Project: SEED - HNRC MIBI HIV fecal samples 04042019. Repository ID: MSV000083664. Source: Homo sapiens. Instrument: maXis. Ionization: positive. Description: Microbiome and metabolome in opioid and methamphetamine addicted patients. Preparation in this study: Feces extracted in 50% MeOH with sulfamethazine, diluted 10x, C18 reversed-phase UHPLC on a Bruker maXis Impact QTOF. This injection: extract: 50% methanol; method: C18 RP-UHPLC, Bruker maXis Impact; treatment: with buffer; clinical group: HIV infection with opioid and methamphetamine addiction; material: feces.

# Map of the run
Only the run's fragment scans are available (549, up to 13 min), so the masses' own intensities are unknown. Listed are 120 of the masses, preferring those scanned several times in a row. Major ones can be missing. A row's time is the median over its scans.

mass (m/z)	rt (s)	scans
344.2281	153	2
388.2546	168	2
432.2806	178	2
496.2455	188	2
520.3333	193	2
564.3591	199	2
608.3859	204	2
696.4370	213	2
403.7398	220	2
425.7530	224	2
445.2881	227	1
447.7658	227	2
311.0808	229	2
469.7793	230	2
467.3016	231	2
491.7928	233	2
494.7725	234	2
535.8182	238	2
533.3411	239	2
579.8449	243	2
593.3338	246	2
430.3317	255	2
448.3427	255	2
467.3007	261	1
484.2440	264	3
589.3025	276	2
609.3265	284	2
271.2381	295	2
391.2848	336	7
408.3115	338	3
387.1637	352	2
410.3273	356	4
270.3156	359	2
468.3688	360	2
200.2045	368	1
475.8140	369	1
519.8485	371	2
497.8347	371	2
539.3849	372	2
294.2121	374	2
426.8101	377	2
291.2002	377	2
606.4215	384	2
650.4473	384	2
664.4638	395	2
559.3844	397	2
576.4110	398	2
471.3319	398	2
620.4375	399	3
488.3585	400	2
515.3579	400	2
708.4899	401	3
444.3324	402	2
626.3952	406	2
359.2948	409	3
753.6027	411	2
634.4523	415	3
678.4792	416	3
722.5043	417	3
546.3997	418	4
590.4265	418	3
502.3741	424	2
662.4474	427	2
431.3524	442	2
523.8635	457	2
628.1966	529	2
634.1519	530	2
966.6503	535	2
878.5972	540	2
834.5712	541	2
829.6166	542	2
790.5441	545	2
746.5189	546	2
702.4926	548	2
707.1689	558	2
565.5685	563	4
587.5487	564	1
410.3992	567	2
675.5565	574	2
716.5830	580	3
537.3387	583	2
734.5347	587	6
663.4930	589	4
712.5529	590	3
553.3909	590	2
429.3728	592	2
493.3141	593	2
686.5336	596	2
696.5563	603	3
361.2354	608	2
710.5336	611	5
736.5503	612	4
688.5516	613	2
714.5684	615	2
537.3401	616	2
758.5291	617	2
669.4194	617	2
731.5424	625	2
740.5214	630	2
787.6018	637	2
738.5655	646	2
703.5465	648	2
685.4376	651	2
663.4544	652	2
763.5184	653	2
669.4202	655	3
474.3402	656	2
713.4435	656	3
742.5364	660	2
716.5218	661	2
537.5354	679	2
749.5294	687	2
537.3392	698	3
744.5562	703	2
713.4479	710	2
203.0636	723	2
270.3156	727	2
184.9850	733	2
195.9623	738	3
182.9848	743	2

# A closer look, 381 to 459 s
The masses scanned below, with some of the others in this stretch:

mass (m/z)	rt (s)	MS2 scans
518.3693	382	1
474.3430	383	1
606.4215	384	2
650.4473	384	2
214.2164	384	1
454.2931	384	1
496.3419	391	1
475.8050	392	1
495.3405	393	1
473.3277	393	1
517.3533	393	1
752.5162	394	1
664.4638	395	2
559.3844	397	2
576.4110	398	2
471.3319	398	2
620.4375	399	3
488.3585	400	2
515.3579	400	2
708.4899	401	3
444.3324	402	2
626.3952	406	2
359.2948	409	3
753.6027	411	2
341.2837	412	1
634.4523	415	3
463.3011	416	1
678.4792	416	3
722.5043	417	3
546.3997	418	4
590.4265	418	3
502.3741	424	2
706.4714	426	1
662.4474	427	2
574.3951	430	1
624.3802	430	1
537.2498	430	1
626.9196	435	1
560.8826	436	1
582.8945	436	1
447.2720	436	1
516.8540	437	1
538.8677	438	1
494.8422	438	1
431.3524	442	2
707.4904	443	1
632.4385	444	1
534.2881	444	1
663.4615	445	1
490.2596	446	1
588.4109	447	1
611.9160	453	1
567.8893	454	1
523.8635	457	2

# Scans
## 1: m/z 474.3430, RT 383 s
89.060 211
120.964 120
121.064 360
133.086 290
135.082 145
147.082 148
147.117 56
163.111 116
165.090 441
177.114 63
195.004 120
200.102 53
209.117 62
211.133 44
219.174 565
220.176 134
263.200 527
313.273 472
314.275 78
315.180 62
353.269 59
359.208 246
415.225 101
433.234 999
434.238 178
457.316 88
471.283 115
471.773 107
Likely formula C25H44O7 ([M+NH4]+, ion C25H48NO7+).

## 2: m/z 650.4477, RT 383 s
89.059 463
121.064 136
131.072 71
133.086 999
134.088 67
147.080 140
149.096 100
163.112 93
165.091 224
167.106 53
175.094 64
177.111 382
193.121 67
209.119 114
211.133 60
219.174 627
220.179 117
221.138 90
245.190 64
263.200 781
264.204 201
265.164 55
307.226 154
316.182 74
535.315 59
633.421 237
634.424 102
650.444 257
[M+NH4]+ of C33H60O11; a weak lead is CCCCCCCCOc1ccc(COCCOCCOCCOCCOCCOCCOCCOCCOCCO)cc1 or something close to it. Estimated probability 0.51. Class: Benzene and substituted derivatives.
Peak formulas, by exact mass:
  89.059: C4H9O2+
  121.064: C8H9O+
  133.086: C6H13O3+
  147.080: C10H11O+
  149.096: C10H13O+
  165.091: C10H13O2+
  167.106: C10H15O2+
  177.111: C8H17O4+
  193.121: C12H17O2+
  209.119: C15H15N+•
  211.133: C12H19O3+
  219.174: C15H23O+
  221.138: C10H21O5+
  245.190: C17H25O+
  263.200: C17H27O2+
  265.164: C12H25O6+
  307.226: C19H31O3+
  633.421: C33H61O11+ loss of NH3
  650.444: C33H64NO11+ precursor

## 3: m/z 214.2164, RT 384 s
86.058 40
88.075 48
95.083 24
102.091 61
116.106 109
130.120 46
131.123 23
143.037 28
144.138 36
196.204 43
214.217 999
Likely formula C13H27NO ([M+H]+, ion C13H28NO+). This scan alone may not settle the call. Estimated probability 0.85.
Structure candidates for C13H27NO [M+H]+, most likely first:
  N-octylpentanamide, CCCCCCCCNC(=O)CCCC, p=0.30
  6-methyl-N-pentylheptanamide, CCCCCNC(=O)CCCCC(C)C, p=0.17
  N-pentyloctanamide, CCCCCCCC(=O)NCCCCC, p=0.13
  N-methyldodecanamide, CCCCCCCCCCCC(=O)NC, p=0.05
  other, p=0.35
Peak formulas, by exact mass:
  88.075: C4H10NO+
  102.091: C5H12NO+
  116.106: C6H14NO+ loss of C7H14
  144.138: C8H18NO+ loss of C5H10
  214.217: C13H28NO+ precursor

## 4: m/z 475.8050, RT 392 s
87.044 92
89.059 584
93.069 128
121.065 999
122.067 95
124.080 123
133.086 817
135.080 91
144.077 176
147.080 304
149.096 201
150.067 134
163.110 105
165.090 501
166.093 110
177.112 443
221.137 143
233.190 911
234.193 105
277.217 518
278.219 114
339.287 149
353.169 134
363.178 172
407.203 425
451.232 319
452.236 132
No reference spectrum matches. No confident formula. Fragments with one fitting formula: 149.096 C10H13O+, 135.080 C9H11O+, 133.086 C6H13O3+, 121.065 C8H9O+, 93.069 C7H9+, 89.059 C4H9O2+, 87.044 C4H7O2+.

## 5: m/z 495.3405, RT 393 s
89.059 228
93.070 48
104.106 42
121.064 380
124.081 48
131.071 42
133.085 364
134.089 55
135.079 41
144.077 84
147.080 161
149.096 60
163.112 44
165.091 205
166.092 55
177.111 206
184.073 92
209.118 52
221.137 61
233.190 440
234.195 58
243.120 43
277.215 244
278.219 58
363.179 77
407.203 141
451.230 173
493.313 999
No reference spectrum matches. No confident formula. Fragments with one fitting formula: 165.091 C10H13O2+, 149.096 C10H13O+, 121.064 C8H9O+, 89.059 C4H9O2+.

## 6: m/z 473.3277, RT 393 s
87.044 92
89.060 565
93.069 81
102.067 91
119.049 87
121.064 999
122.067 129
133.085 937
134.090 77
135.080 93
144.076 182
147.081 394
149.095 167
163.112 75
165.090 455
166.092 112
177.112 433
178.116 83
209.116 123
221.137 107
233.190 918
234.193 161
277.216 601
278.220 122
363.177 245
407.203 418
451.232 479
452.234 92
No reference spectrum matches. No confident formula. Fragments with one fitting formula: 149.095 C10H13O+, 135.080 C9H11O+, 133.085 C6H13O3+, 121.064 C8H9O+, 93.069 C7H9+, 89.060 C4H9O2+, 87.044 C4H7O2+.

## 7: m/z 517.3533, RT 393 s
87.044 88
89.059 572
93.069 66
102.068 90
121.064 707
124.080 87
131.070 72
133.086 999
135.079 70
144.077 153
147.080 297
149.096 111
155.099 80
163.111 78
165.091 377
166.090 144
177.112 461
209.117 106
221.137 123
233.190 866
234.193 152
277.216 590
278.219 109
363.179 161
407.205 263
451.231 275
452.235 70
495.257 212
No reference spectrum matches. No confident formula. Fragments with one fitting formula: 149.096 C10H13O+, 144.077 C5H10N3O2+, 133.086 C6H13O3+, 131.070 C6H11O3+, 121.064 C8H9O+, 93.069 C7H9+, 89.059 C4H9O2+, 87.044 C4H7O2+.

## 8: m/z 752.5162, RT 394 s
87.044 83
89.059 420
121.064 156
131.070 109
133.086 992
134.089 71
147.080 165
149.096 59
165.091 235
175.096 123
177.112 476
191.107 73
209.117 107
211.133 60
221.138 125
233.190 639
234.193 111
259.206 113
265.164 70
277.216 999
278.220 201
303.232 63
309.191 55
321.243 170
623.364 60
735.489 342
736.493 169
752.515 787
[M+NH4]+ of C38H70O13; a weak lead is CC(C)(C)CC(C)(C)c1ccc(OCCOCCOCCOCCOCCOCCOCCOCCOCCOCCOCCOCCO)cc1 or something close to it. Estimated probability 0.52.
Structure candidates for C38H70O13 [M+NH4]+, most likely first:
  CC(C)(C)CC(C)(C)c1ccc(OCCOCCOCCOCCOCCOCCOCCOCCOCCOCCOCCOCCO)cc1, p=0.47
  CCCCCCCCc1ccc(OCCOCCOCCOCCOCCOCCOCCOCCOCCOCCOCCOCCO)cc1, p=0.12
  other, p=0.41
Peak formulas, by exact mass:
  87.044: C4H7O2+
  89.059: C4H9O2+
  121.064: C8H9O+
  131.070: C6H11O3+
  133.086: C6H13O3+
  147.080: C10H11O+
  149.096: C10H13O+
  165.091: C10H13O2+
  175.096: C8H15O4+
  177.112: C8H17O4+
  191.107: C12H15O2+
  209.117: C12H17O3+
  211.133: C12H19O3+
  221.138: C10H21O5+
  233.190: C16H25O+
  259.206: C18H27O+
  265.164: C12H25O6+
  277.216: C18H29O2+
  303.232: C20H31O2+
  309.191: C14H29O7+
  321.243: C20H33O3+
  623.364: C30H55O13+
  735.489: C38H71O13+ loss of NH3
  752.515: C38H74NO13+ precursor

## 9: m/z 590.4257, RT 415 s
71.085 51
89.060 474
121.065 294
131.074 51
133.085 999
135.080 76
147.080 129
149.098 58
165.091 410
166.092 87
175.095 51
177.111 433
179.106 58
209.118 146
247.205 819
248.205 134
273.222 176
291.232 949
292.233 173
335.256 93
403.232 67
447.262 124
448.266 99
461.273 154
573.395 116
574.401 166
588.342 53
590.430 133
[M+NH4]+ of C31H56O9; a weak lead is CCCCCCCCCc1ccc(OCCOCCOCCOCCOCCOCCOCCOCCO)cc1 or something close to it. Estimated probability 0.52. Class: Benzene and substituted derivatives.
Structure candidates for C31H56O9 [M+NH4]+, most likely first:
  CCCCCCC(C)(C)c1ccc(OCCOCCOCCOCCOCCOCCOCCOCCO)cc1, p=0.19
  CCCCCCCCCc1ccc(OCCOCCOCCOCCOCCOCCOCCOCCO)cc1, p=0.19
  other, p=0.62
Peak formulas, by exact mass:
  71.085: C5H11+
  121.065: C8H9O+
  135.080: C9H11O+
  147.080: C10H11O+
  165.091: C10H13O2+
  179.106: C11H15O2+
  247.205: C17H27O+
  291.232: C19H31O2+
  403.232: C20H35O8+
  461.273: C23H41O9+
  590.430: C31H60NO9+ precursor

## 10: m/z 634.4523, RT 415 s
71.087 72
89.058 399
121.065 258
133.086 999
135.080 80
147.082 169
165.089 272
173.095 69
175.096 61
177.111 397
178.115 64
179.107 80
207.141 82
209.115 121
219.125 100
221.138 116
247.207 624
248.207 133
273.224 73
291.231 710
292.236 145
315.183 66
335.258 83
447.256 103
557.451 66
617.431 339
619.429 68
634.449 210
[M+NH4]+ of C33H60O10; best candidate, uncertain: Nonoxynol-9, CCCCCCCCCc1ccc(OCCOCCOCCOCCOCCOCCOCCOCCOCCO)cc1. Estimated probability 0.62. Class: Phenol ethers. This scan alone may not settle the call.
Structure candidates for C33H60O10 [M+NH4]+, most likely first:
  Nonoxynol-9, CCCCCCCCCc1ccc(OCCOCCOCCOCCOCCOCCOCCOCCOCCO)cc1, p=0.62
  CCCCCCC(C)(C)c1ccc(OCCOCCOCCOCCOCCOCCOCCOCCOCCO)cc1, p=0.07
  CCC(C)CCC(CC)c1ccc(OCCOCCOCCOCCOCCOCCOCCOCCOCCO)cc1, p=0.05
  CCC(C)CC(C)(CC)c1ccc(OCCOCCOCCOCCOCCOCCOCCOCCOCCO)cc1, p=0.03
  other, p=0.23
Peak formulas, by exact mass:
  121.065: C8H9O+
  133.086: C6H13O3+
  135.080: C9H11O+
  173.095: C12H13O+
  175.096: C8H15O4+
  177.111: C8H17O4+
  179.107: C11H15O2+
  219.125: C13H17NO2+•
  221.138: C10H21O5+
  291.231: C19H31O2+
  335.258: C21H35O3+
  634.449: C33H64NO10+ precursor

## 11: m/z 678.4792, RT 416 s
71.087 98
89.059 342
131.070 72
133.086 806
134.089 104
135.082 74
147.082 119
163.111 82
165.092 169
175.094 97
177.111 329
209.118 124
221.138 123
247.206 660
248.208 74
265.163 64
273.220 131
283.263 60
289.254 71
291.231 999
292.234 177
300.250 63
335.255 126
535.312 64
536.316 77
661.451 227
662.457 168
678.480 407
[M+NH4]+ of C35H64O11; a weak lead is CCCCCCCCCc1ccc(OCCOCCOCCOCCOCCOCCOCCOCCOCCOCCO)cc1 or something close to it. Estimated probability 0.51.
Structure candidates for C35H64O11 [M+NH4]+, most likely first:
  CCCCCCCCCc1ccc(OCCOCCOCCOCCOCCOCCOCCOCCOCCOCCO)cc1, p=0.27
  CCCCCCC(C)(C)c1ccc(OCCOCCOCCOCCOCCOCCOCCOCCOCCOCCO)cc1, p=0.16
  CC(C)CC(C)CC(C)c1ccc(OCCOCCOCCOCCOCCOCCOCCOCCOCCOCCO)cc1, p=0.04
  other, p=0.53
Peak formulas, by exact mass:
  89.059: C4H9O2+
  131.070: C6H11O3+
  133.086: C6H13O3+
  163.111: C11H15O+
  177.111: C8H17O4+
  209.118: C15H15N+•
  221.138: C10H21O5+
  273.220: C19H29O+
  283.263: C18H35O2+
  291.231: C19H31O2+
  661.451: C35H65O11+ loss of NH3
  678.480: C35H68NO11+ precursor

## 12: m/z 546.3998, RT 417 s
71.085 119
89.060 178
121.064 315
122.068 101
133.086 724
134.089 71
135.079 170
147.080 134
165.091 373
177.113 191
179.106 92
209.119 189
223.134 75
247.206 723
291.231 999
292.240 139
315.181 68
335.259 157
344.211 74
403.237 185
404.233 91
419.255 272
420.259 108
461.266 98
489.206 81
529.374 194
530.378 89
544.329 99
[M+NH4]+ of C29H52O8; a weak lead is CCCCCCCCCc1ccc(OCCOCCOCCOCCOCCOCCOCCO)cc1 or something close to it. Estimated probability 0.51. Class: Benzene and substituted derivatives.
Structure candidates for C29H52O8 [M+NH4]+, most likely first:
  CCCCCCCCCc1ccc(OCCOCCOCCOCCOCCOCCOCCO)cc1, p=0.21
  CCCCCCC(C)(C)c1ccc(OCCOCCOCCOCCOCCOCCOCCO)cc1, p=0.18
  other, p=0.61
Peak formulas, by exact mass:
  71.085: C5H11+
  121.064: C8H9O+
  147.080: C10H11O+
  165.091: C10H13O2+
  179.106: C11H15O2+
  209.119: C15H15N+•
  291.231: C19H31O2+
  292.240: C19H32O2+•

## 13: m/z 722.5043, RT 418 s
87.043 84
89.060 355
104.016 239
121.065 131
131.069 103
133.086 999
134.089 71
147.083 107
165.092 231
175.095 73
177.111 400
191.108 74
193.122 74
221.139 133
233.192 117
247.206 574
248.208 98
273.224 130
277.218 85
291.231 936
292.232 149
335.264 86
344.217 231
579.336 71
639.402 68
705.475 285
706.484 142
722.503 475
[M+NH4]+ of C37H68O12; a weak lead is CCCCCCCCCc1ccc(OCCOCCOCCOCCOCCOCCOCCOCCOCCOCCOCCO)cc1 or something close to it. Estimated probability 0.52.
Structure candidates for C37H68O12 [M+NH4]+, most likely first:
  CCCCCCCCCc1ccc(OCCOCCOCCOCCOCCOCCOCCOCCOCCOCCOCCO)cc1, p=0.27
  CCCCCCC(C)(C)c1ccc(OCCOCCOCCOCCOCCOCCOCCOCCOCCOCCOCCO)cc1, p=0.14
  CCC(C)CCC(CC)c1ccc(OCCOCCOCCOCCOCCOCCOCCOCCOCCOCCOCCO)cc1, p=0.03
  other, p=0.56
Peak formulas, by exact mass:
  89.060: C4H9O2+
  121.065: C8H9O+
  131.069: C6H11O3+
  133.086: C6H13O3+
  175.095: C8H15O4+
  177.111: C8H17O4+
  193.122: C12H17O2+
  247.206: C17H27O+
  291.231: C19H31O2+
  579.336: C28H51O12+
  705.475: C37H69O12+ loss of NH3
  722.503: C37H72NO12+ precursor

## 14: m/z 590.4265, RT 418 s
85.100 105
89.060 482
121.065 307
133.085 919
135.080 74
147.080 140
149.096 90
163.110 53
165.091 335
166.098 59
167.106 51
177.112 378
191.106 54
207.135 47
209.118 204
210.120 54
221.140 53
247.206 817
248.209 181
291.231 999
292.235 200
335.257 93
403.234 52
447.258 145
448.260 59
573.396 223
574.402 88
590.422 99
[M+NH4]+ of C31H56O9; a weak lead is CCCCCCCCCc1ccc(OCCOCCOCCOCCOCCOCCOCCOCCO)cc1 or something close to it. Estimated probability 0.52. Class: Phenol ethers.
Structure candidates for C31H56O9 [M+NH4]+, most likely first:
  CCCCCCCCCc1ccc(OCCOCCOCCOCCOCCOCCOCCOCCO)cc1, p=0.30
  CCCCCCC(C)(C)c1ccc(OCCOCCOCCOCCOCCOCCOCCOCCO)cc1, p=0.20
  other, p=0.50
Peak formulas, by exact mass:
  85.100: C6H13+
  121.065: C8H9O+
  135.080: C9H11O+
  147.080: C10H11O+
  149.096: C10H13O+
  163.110: C11H15O+
  165.091: C10H13O2+
  167.106: C10H15O2+
  191.106: C12H15O2+
  247.206: C17H27O+
  291.231: C19H31O2+
  447.258: C22H39O9+
  590.422: C31H60NO9+ precursor

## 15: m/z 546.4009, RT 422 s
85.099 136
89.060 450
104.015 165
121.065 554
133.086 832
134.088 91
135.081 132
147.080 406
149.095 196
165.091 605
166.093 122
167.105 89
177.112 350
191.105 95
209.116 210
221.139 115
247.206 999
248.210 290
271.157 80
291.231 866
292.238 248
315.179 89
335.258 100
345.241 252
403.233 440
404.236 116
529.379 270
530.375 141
[M+NH4]+ of C29H52O8; a weak lead is CCCCCCCCCc1ccc(OCCOCCOCCOCCOCCOCCOCCO)cc1 or something close to it. Estimated probability 0.52. Class: Benzene and substituted derivatives.
Structure candidates for C29H52O8 [M+NH4]+, most likely first:
  CCCCCCCCCc1ccc(OCCOCCOCCOCCOCCOCCOCCO)cc1, p=0.22
  CCCCCCC(C)(C)c1ccc(OCCOCCOCCOCCOCCOCCOCCO)cc1, p=0.18
  other, p=0.60
Peak formulas, by exact mass:
  121.065: C8H9O+
  135.081: C9H11O+
  147.080: C10H11O+
  149.095: C10H13O+
  165.091: C10H13O2+
  191.105: C12H15O2+
  247.206: C17H27O+
  291.231: C19H31O2+
  292.238: C19H32O2+•
  315.179: C16H27O6+
  403.233: C20H35O8+

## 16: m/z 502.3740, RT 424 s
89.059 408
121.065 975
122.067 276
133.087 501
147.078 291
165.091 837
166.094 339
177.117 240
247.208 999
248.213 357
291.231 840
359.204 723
Best ion formula, uncertain: C27H52NO7+. This scan alone may not settle the call.

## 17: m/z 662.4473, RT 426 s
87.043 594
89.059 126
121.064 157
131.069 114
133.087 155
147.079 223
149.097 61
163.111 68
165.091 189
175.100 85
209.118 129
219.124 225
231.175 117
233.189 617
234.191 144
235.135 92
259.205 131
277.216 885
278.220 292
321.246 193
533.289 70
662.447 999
The ion is C34H64NO11+. Estimated probability 0.99.
Peak formulas, by exact mass:
  89.059: C4H9O2+
  121.064: C8H9O+
  131.069: C6H11O3+
  133.087: C6H13O3+
  147.079: C10H11O+
  163.111: C11H15O+
  165.091: C10H13O2+
  219.124: C13H17NO2+•
  233.189: C16H25O+
  235.135: C17H17N+•
  259.205: C18H27O+
  277.216: C18H29O2+
  662.447: C34H64NO11+ precursor

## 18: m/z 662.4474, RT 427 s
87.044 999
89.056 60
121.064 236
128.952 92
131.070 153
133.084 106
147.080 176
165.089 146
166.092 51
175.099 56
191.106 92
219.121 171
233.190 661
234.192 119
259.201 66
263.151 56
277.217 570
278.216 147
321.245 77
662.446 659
[M+NH4]+ of C34H60O11; a weak lead is CCCCCCCCc1ccc(OCCOCCOCCOCCOCCOCCOCCOCCOCCOC(C)=O)cc1 or something close to it. Estimated probability 0.52.
Structure candidates for C34H60O11 [M+NH4]+, most likely first:
  CCCCCCCCc1ccc(OCCOCCOCCOCCOCCOCCOCCOCCOCCOC(C)=O)cc1, p=0.22
  CC(=O)OCCOCCOCCOCCOCCOCCOCCOCCOCCOc1ccc(C(C)(C)CC(C)(C)C)cc1 (in silico), p=0.06
  other, p=0.72
Peak formulas, by exact mass:
  87.044: C4H7O2+
  121.064: C8H9O+
  131.070: C6H11O3+
  147.080: C10H11O+
  191.106: C12H15O2+
  233.190: C16H25O+
  662.446: C34H64NO11+ precursor

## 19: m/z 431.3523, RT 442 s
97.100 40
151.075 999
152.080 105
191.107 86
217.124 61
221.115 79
The ion is C28H47O3+. This scan alone may not settle the call. Estimated probability 0.90.
Structure candidates for C28H46O3 [M+H]+, most likely first:
  Cc1c(O)cc2c(c1C)OC(C)(CCCC(C)CCCC(C)CCCC(C)C)CC2=O, p=0.06
  CC(=CCC1=C(O)C(C)=C(C)C(=O)C1=O)CCCC(C)CCCC(C)CCCC(C)C, p=0.04
  Cc1c(O)cc2c(c1C)OC(C)(CCCC(C)CCCC(C)CCC1OC1(C)C)CC2 (in silico), p=0.03
  other, p=0.87
Peak formulas, by exact mass:
  151.075: C9H11O2+

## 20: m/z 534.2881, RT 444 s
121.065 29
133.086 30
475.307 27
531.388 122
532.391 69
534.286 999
Best ion formula, uncertain: C27H45NNaO6S+. This scan alone may not settle the call.

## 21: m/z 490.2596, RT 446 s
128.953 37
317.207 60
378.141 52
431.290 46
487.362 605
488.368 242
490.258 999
Best ion formula, uncertain: C25H41NNaO5S+. This ion alone may not settle the call.

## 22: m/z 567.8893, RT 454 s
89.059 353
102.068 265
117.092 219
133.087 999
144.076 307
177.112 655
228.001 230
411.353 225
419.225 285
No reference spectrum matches. No confident formula. Fragments with one fitting formula: 144.076 C5H10N3O2+, 89.059 C4H9O2+.

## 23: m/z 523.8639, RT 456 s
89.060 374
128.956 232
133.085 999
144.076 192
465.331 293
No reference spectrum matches. No confident formula. Fragments with one fitting formula: 144.076 C5H10N3O2+, 89.060 C4H9O2+.

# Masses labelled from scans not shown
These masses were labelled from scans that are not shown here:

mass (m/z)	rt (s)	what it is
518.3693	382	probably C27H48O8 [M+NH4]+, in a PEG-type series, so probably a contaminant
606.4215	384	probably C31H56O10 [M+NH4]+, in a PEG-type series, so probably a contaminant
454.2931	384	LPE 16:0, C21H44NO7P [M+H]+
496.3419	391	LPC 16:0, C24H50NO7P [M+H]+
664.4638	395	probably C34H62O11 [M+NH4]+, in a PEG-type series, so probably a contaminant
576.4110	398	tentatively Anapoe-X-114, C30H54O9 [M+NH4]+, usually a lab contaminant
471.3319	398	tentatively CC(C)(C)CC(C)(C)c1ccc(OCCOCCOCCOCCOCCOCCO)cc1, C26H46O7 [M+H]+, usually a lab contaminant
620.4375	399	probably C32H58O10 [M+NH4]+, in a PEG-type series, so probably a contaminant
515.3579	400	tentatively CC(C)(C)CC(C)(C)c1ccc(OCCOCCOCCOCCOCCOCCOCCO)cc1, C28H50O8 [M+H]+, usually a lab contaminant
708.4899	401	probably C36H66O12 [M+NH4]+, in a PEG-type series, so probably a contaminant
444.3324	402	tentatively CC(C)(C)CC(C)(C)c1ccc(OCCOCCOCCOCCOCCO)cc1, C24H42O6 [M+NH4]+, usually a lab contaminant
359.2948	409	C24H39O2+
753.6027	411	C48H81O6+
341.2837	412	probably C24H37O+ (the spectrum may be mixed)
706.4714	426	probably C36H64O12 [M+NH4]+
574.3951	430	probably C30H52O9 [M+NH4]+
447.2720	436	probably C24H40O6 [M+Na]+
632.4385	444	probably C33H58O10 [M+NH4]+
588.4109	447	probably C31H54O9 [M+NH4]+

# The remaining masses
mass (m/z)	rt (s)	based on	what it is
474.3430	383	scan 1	probably C25H44O7 [M+NH4]+, in a PEG-type series, so probably a contaminant
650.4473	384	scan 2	tentatively CCCCCCCCOc1ccc(COCCOCCOCCOCCOCCOCCOCCOCCOCCO)cc1 or an isomer, C33H60O11 [M+NH4]+, usually a lab contaminant
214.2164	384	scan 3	probably C13H27NO [M+H]+
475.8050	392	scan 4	not assigned
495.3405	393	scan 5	not assigned
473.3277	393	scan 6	not assigned
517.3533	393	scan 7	not assigned
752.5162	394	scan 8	tentatively CC(C)(C)CC(C)(C)c1ccc(OCCOCCOCCOCCOCCOCCOCCOCCOCCOCCOCCOCCO)cc1 or an isomer, C38H70O13 [M+NH4]+, usually a lab contaminant
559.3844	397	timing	probably [M+H]+ of the molecule that gives 576.4110 (tentatively Anapoe-X-114), usually a lab contaminant
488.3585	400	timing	probably [M+NH4]+ of the molecule that gives 471.3319 (C26H46O7), usually a lab contaminant
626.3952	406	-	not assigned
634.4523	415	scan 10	tentatively Nonoxynol-9, C33H60O10 [M+NH4]+, usually a lab contaminant
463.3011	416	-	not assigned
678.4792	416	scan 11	tentatively CCCCCCCCCc1ccc(OCCOCCOCCOCCOCCOCCOCCOCCOCCOCCO)cc1 or an isomer, C35H64O11 [M+NH4]+, usually a lab contaminant
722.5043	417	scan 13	tentatively CCCCCCCCCc1ccc(OCCOCCOCCOCCOCCOCCOCCOCCOCCOCCOCCO)cc1 or an isomer, C37H68O12 [M+NH4]+, usually a lab contaminant
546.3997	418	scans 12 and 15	tentatively CCCCCCCCCc1ccc(OCCOCCOCCOCCOCCOCCOCCO)cc1 or an isomer, C29H52O8 [M+NH4]+, usually a lab contaminant
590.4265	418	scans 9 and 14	tentatively CCCCCCCCCc1ccc(OCCOCCOCCOCCOCCOCCOCCOCCO)cc1 or an isomer, C31H56O9 [M+NH4]+, usually a lab contaminant
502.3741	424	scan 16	tentatively C27H52NO7+, in a PEG-type series, so probably a contaminant
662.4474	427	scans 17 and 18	tentatively CCCCCCCCc1ccc(OCCOCCOCCOCCOCCOCCOCCOCCOCCOC(C)=O)cc1 or an isomer, C34H60O11 [M+NH4]+, usually a lab contaminant
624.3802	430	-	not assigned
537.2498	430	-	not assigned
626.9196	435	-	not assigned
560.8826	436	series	probably an ethoxylated polymer, in a series 44.026 Da apart in neutral mass
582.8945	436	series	probably an ethoxylated polymer, in a series 44.026 Da apart in neutral mass
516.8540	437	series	probably an ethoxylated polymer, in a series 44.026 Da apart in neutral mass
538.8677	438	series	probably an ethoxylated polymer, in a series 44.026 Da apart in neutral mass
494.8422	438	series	probably an ethoxylated polymer, in a series 44.026 Da apart in neutral mass
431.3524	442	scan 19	probably C28H47O3+
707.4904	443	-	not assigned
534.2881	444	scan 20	tentatively C27H45NNaO6S+
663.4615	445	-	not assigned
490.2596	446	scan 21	tentatively C25H41NNaO5S+
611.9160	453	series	probably an ethoxylated polymer, in a series 44.026 Da apart in neutral mass
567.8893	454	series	probably an ethoxylated polymer, in a series 44.026 Da apart in neutral mass
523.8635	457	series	probably an ethoxylated polymer, in a series 44.026 Da apart in neutral mass

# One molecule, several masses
- At 398 s, 2 masses probably come from one molecule, tentatively Anapoe-X-114 (C30H54O9), usually a lab contaminant: 576.4110 [M+NH4]+ and 559.3844 [M+H]+.
- At 398 s, 2 masses probably come from one molecule, tentatively CC(C)(C)CC(C)(C)c1ccc(OCCOCCOCCOCCOCCOCCO)cc1 (C26H46O7), usually a lab contaminant: 471.3319 [M+H]+ and 488.3585 [M+NH4]+.